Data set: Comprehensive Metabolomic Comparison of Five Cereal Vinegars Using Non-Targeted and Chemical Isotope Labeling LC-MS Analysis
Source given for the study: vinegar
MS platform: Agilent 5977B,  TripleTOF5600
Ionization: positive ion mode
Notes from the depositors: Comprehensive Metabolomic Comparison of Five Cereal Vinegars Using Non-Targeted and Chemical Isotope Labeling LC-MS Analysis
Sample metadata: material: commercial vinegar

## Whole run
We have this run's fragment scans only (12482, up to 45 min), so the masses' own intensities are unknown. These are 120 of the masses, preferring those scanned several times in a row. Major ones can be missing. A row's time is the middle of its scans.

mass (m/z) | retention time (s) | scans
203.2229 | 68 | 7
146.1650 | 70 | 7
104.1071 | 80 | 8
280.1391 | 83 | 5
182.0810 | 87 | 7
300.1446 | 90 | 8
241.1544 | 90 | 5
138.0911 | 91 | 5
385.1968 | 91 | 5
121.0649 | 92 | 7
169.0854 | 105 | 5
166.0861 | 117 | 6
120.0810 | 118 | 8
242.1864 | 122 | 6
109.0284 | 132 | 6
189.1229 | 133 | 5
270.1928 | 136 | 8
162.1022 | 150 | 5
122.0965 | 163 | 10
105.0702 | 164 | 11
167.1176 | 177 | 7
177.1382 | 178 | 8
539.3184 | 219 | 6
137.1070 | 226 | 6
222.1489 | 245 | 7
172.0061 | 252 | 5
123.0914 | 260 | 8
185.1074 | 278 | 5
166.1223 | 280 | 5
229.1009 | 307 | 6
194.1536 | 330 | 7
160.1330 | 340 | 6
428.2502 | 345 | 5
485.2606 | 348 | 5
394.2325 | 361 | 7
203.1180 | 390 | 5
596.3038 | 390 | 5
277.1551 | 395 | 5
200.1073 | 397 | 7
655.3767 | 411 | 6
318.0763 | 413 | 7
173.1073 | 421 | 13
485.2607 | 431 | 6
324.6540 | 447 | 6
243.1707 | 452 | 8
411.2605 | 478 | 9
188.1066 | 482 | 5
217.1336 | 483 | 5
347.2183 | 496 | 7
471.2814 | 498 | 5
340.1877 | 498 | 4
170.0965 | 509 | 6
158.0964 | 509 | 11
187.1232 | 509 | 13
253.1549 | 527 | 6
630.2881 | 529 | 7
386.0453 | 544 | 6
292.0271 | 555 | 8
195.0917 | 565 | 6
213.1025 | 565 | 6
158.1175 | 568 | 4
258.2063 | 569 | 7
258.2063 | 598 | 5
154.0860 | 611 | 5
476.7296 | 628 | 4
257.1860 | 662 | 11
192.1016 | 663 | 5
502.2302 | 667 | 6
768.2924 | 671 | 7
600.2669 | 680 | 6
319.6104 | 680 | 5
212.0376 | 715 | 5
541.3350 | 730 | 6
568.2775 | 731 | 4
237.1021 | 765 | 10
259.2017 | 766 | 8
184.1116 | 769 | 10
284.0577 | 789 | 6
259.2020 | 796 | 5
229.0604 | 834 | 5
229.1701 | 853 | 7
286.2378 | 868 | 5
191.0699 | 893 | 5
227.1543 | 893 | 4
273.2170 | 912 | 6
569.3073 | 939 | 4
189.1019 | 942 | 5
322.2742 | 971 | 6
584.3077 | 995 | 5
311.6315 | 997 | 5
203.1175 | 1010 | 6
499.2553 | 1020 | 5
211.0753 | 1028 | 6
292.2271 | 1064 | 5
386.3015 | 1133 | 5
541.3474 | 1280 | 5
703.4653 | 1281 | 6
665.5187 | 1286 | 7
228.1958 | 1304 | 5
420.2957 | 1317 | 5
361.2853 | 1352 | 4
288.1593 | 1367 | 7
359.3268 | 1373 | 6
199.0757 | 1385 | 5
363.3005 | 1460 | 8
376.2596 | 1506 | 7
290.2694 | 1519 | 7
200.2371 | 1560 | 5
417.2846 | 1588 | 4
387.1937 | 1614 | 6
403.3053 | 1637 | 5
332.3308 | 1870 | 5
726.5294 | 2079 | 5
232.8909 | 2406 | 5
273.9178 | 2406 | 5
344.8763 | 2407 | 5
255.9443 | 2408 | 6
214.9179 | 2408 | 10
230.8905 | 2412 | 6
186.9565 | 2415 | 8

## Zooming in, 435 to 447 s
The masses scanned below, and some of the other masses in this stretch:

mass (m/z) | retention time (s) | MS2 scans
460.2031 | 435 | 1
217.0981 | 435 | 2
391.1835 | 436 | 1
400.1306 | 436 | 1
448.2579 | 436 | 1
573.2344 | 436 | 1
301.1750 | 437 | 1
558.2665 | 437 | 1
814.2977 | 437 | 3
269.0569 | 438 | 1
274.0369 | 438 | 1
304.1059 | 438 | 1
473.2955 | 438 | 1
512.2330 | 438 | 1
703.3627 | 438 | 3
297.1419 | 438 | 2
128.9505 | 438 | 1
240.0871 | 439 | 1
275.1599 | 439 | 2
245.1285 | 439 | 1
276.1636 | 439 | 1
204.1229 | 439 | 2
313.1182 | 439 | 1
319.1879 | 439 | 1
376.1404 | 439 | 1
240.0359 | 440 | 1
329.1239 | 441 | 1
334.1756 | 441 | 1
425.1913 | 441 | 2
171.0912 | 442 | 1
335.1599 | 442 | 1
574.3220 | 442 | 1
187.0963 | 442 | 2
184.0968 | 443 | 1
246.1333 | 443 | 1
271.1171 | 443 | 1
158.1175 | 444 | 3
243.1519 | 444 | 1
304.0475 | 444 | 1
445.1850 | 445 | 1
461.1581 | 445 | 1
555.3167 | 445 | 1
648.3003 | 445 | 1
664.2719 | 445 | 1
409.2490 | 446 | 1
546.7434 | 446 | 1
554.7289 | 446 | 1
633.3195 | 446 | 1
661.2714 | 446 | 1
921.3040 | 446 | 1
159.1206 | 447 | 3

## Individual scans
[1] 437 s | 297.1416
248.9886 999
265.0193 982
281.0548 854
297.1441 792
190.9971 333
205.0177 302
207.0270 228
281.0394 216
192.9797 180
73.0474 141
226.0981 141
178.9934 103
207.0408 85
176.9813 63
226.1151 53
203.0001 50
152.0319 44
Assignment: The ion is C12H22N2NaO5+. Another ion of the same compound would help confirm this. Much of the strong signal is not assigned to this ion.

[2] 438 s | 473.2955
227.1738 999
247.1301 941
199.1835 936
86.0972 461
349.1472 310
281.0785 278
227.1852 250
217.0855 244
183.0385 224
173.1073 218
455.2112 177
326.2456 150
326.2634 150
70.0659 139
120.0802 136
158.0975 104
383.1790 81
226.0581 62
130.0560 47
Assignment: Fragments with one fitting formula: 158.0975 C11H12N+, 86.0972 C5H12N+, 70.0659 C4H8N+. Formula: undetermined. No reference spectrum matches.

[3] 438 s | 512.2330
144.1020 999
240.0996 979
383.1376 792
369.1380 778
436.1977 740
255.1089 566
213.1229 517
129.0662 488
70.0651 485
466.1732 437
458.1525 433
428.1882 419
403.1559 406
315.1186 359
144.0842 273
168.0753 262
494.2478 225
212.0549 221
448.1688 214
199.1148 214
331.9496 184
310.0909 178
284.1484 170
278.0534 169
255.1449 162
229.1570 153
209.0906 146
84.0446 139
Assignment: Fragments with one fitting formula: 84.0446 C4H6NO+, 70.0651 C4H8N+. Formula: undetermined. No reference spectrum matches.

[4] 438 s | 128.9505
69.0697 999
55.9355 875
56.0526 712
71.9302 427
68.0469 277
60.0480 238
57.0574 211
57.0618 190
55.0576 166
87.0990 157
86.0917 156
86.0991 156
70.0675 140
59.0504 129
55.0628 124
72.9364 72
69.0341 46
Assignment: Tentative composition C2H3Cl2O2+. Much of the strong signal is not assigned to this ion.

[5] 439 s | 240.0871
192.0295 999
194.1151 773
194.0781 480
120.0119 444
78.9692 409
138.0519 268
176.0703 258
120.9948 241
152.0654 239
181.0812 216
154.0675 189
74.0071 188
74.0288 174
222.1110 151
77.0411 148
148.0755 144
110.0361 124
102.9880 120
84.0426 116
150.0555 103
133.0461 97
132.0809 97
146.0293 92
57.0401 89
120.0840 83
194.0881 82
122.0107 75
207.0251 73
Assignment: Tentative composition C11H14NO5+. Much of the strong signal is not assigned to this ion.

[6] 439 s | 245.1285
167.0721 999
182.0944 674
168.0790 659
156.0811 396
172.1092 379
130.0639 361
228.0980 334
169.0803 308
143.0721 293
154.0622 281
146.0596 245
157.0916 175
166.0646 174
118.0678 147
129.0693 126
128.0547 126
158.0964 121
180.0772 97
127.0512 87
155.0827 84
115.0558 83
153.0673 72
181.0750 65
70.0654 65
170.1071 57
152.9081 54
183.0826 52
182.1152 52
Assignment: Ion C14H17N2O2+, likely [M+H]+ of C14H16N2O2; structure open.

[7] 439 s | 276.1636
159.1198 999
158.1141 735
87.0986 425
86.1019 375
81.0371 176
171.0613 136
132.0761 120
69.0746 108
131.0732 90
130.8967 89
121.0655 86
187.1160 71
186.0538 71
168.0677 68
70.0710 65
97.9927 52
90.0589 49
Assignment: Tentative composition C12H23N2O5+. The selected precursor is its M+1 isotope peak.

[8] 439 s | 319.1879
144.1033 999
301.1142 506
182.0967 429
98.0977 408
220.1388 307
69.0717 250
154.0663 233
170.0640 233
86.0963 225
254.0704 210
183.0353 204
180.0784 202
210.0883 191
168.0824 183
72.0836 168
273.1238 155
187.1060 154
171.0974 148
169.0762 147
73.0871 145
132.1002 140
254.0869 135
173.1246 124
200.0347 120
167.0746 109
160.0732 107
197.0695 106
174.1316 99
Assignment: Fragments with one fitting formula: 144.1033 C7H14NO2+, 98.0977 C6H12N+, 86.0963 C5H12N+. Formula: undetermined. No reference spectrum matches.

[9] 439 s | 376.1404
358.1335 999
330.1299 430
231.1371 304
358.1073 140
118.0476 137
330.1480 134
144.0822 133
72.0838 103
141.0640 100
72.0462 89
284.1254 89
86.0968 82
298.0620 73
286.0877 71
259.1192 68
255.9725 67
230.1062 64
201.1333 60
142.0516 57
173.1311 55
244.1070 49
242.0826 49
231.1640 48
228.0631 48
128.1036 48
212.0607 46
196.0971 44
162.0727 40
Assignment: Fragments with one fitting formula: 144.0822 C10H10N+, 86.0968 C5H12N+. Formula: undetermined. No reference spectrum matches.

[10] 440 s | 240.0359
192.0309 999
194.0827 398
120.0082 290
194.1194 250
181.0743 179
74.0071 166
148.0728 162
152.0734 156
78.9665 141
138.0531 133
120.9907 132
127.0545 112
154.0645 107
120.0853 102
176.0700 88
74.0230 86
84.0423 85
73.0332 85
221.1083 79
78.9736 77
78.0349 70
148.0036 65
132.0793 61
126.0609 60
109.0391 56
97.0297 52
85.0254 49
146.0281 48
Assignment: Fragments with one fitting formula: 74.0230 C2H4NO2+. Formula: undetermined. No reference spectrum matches.

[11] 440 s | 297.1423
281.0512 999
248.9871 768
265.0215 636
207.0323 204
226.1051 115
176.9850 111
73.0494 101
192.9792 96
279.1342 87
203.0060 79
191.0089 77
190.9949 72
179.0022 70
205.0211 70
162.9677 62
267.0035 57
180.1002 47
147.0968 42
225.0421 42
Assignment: The ion is C12H22N2NaO5+. Another ion of the same compound would help confirm this. Much of the strong signal is not assigned to this ion.

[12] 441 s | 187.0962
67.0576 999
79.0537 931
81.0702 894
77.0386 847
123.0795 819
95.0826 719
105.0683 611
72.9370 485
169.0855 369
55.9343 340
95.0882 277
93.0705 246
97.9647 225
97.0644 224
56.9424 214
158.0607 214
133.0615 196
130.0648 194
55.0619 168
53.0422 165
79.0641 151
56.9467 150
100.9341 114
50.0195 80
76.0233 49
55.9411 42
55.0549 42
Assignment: Ion C9H15O4+, likely [M+H]+ of C9H14O4; structure open. Much of the strong signal is not assigned to this ion.

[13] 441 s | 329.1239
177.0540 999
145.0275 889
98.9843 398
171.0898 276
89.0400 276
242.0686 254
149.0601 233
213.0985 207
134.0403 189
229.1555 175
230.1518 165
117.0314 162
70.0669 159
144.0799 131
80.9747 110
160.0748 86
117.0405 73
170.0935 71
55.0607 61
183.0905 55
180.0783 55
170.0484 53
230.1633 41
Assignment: Mass differences fit C6H12O6 to 149.0601. Fragments with one fitting formula: 89.0400 C7H5+. Formula: undetermined. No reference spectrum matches.

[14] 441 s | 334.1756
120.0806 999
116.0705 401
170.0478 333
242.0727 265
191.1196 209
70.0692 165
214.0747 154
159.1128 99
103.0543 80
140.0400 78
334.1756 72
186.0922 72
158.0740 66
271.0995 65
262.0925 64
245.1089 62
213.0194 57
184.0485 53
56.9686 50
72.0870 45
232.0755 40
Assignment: Ion C17H24N3O4+, likely [M+H]+ of C17H23N3O4; structure open. (p = 0.80).
Peaks:
  103.0543 C8H7+
  116.0705 C5H10NO2+
  120.0806 C8H10N+
  159.1128 C7H15N2O2+
  170.0478 C10H6N2O+•
  186.0922 C12H12NO+
  191.1196 C11H15N2O+
  214.0747 C12H10N2O2+•
  245.1089 C17H13N2+
  334.1756 C17H24N3O4+ (precursor)
Ranked candidates for C17H23N3O4 [M+H]+:
  Ala-Phe-Pro, CC(N)C(=O)NC(Cc1ccccc1)C(=O)N1CCCC1C(=O)O 0.20
  Phe-Ala-Pro, CC(NC(=O)C(N)Cc1ccccc1)C(=O)N1CCCC1C(=O)O 0.20
  CNCC(=O)NC(Cc1ccccc1)C(=O)N1CCCC1C(=O)O (in silico) 0.03
  something else 0.57

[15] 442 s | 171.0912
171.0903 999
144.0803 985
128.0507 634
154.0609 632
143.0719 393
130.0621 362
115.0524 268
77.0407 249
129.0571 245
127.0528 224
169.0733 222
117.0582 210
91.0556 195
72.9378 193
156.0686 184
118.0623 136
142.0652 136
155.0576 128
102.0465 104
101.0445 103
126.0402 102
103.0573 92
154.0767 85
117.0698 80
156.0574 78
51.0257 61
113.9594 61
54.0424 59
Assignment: Mass differences fit HCN to 144.0803. Fragments with one fitting formula: 142.0652 C10H8N+, 128.0507 C9H6N+, 117.0698 C9H9+, 91.0556 C7H7+. Formula: undetermined. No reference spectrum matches.

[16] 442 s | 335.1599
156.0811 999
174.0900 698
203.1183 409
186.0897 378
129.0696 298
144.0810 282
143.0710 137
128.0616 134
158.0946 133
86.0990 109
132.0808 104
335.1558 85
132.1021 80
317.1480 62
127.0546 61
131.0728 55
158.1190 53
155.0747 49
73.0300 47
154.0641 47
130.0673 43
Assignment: Mass differences fit C5H8O4 to 203.1183, C8H13NO5 to 132.0808. Tentative formulas, best first: C17H23N2O5+, score 0.77. If right, neutral C17H22N2O5, [M+H]+. If C17H23N2O5+: fragment formulas: 203.1183 C12H15N2O+, 158.1190 C8H16NO2+, 156.0811 C11H10N+, 144.0810 C10H10N+, 143.0710 C7H11O3+, 132.1021 C6H14NO2+, 132.0808 C9H10N+, 129.0696 C10H9+, 127.0546 C10H7+. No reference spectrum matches.

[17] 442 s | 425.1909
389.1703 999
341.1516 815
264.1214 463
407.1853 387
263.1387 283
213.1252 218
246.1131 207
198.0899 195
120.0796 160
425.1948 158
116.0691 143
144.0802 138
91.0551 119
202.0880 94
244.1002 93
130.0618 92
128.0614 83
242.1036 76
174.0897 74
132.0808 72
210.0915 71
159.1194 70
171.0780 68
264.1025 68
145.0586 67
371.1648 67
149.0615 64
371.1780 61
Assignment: Ion C20H29N2O8+, likely [M+H]+ of C20H28N2O8; structure open. (p = 0.94). Class: Carboxylic acids and derivatives.
Peaks:
  91.0551 C7H7+
  132.0808 C9H10N+
  144.0802 C10H10N+
  171.0780 C7H11N2O3+
  198.0899 C10H14O4+•
  202.0880 C12H12NO2+
  210.0915 C14H12NO+
  213.1252 C10H17N2O3+
  242.1036 C11H16NO5+
  246.1131 C14H16NO3+
  263.1387 C14H19N2O3+
  264.1025 C17H14NO2+
  341.1516 C19H21N2O4+
  389.1703 C20H25N2O6+ (2 H2O lost)
  407.1853 C20H27N2O7+ (H2O lost)
  425.1948 C20H29N2O8+ (precursor)
Ranked candidates for C20H28N2O8 [M+H]+:
  O=C(CNC(Cc1ccccc1)C(=O)N1CCCC1C(=O)O)C(O)C(O)C(O)CO (in silico) 0.11
  O=C(O)C1CCCN1C(=O)C(Cc1ccccc1)NCC1(O)OC(CO)C(O)C1O (in silico) 0.04
  something else 0.85

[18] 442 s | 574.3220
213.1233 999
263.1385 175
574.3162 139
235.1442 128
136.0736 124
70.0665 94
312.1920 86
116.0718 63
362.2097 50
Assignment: Ion C29H44N5O7+, likely [M+H]+ of C29H43N5O7; structure open. (p = 0.98). Class: Polypeptides.
Peaks:
  116.0718 C5H10NO2+
  213.1233 C10H17N2O3+
  235.1442 C13H19N2O2+
  312.1920 C15H26N3O4+
  362.2097 C19H28N3O4+

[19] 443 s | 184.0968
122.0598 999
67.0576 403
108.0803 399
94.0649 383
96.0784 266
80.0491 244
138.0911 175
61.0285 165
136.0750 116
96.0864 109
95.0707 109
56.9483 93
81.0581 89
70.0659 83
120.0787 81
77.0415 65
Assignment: Ion C9H14NO3+, likely [M+H]+ of C9H13NO3; structure open. (p = 0.90).
Peaks:
  61.0285 C2H5O2+
  70.0659 C4H8N+
  80.0491 C5H6N+
  94.0649 C6H8N+ (C3H6O3 lost)
  108.0803 C7H10N+ (C2H4O3 lost)
  122.0598 C7H8NO+ (C2H6O2 lost)
  136.0750 C8H10NO+ (CH4O2 lost)
  138.0911 C8H12NO+ (CH2O2 lost)

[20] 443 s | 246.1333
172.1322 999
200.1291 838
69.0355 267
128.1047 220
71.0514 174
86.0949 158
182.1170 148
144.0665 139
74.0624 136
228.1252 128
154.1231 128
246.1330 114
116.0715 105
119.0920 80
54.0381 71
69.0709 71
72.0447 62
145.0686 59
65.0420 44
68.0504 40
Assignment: Mass differences fit CH2O2 to 200.1291, CH2O2 + H2O to 182.1170. Fragments with one fitting formula: 144.0665 C6H10NO3+, 116.0715 C5H10NO2+, 72.0447 C3H6NO+, 69.0709 C5H9+. Formula: undetermined. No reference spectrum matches.

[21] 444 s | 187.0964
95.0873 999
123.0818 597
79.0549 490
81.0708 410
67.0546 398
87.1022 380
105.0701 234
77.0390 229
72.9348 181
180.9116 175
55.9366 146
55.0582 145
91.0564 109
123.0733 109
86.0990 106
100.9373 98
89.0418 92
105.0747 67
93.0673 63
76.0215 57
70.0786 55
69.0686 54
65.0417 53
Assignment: Ion C9H15O4+, likely [M+H]+ of C9H14O4; structure open. This scan alone may not settle the call. (p = 0.90).
Peaks:
  67.0546 C5H7+
  77.0390 C6H5+
  79.0549 C6H7+
  81.0708 C6H9+
  105.0701 C8H9+
  123.0818 C8H11O+ (CH2O2 + H2O lost)

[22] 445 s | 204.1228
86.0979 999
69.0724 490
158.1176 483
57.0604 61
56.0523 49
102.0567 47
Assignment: Tentative composition C9H18NO4+. The call may need more than this one scan. Much of the strong signal is not assigned to this ion.

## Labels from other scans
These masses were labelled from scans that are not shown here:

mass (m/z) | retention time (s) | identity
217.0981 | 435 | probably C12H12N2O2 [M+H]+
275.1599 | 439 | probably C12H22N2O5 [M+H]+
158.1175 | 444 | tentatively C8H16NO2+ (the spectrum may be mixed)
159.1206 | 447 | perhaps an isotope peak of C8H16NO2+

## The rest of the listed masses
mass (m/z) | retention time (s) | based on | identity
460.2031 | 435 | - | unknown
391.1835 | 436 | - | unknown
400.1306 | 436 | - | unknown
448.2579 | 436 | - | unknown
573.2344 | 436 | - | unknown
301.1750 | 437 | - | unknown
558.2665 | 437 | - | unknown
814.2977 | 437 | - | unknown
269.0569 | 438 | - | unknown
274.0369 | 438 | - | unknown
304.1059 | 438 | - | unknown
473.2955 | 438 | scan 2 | unknown
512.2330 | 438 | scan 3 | unknown
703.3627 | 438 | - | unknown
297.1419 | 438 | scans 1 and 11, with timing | probably [M+Na]+ of the molecule that gives 275.1599 (C12H22N2O5)
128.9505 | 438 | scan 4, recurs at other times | tentatively C2H3Cl2O2+ (the spectrum may be mixed) (perhaps background, or a peak's tail)
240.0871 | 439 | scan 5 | tentatively C11H14NO5+ (the spectrum may be mixed)
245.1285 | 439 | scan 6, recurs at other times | probably C14H16N2O2 [M+H]+ (perhaps background, or a peak's tail)
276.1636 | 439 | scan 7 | perhaps an isotope peak of C12H23N2O5+
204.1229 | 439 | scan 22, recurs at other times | tentatively C9H18NO4+ (the spectrum may be mixed) (perhaps background, or a peak's tail)
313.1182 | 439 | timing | probably [M+K]+ of the molecule that gives 275.1599 (C12H22N2O5)
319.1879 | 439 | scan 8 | unknown
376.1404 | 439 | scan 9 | unknown
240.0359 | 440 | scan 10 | unknown
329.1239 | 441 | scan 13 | unknown
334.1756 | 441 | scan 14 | probably C17H23N3O4 [M+H]+
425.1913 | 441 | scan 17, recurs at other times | probably C20H28N2O8 [M+H]+ (perhaps background, or a peak's tail)
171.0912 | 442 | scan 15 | unknown
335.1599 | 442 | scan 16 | unknown
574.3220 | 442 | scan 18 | probably C29H43N5O7 [M+H]+
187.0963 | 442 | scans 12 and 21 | probably C9H14O4 [M+H]+ (the spectrum may be mixed)
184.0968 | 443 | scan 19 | probably C9H13NO3 [M+H]+
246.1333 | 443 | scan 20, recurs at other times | unknown (perhaps background, or a peak's tail)
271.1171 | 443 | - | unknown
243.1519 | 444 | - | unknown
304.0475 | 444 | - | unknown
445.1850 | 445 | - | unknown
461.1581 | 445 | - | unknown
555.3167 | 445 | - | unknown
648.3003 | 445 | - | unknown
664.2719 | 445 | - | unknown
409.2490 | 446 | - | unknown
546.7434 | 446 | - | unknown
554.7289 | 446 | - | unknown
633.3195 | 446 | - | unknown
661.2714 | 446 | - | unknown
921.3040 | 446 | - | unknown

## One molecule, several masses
- At 439 s, 3 masses probably come from one molecule, C12H22N2O5: 275.1599 [M+H]+, 297.1419 [M+Na]+ and 313.1182 [M+K]+.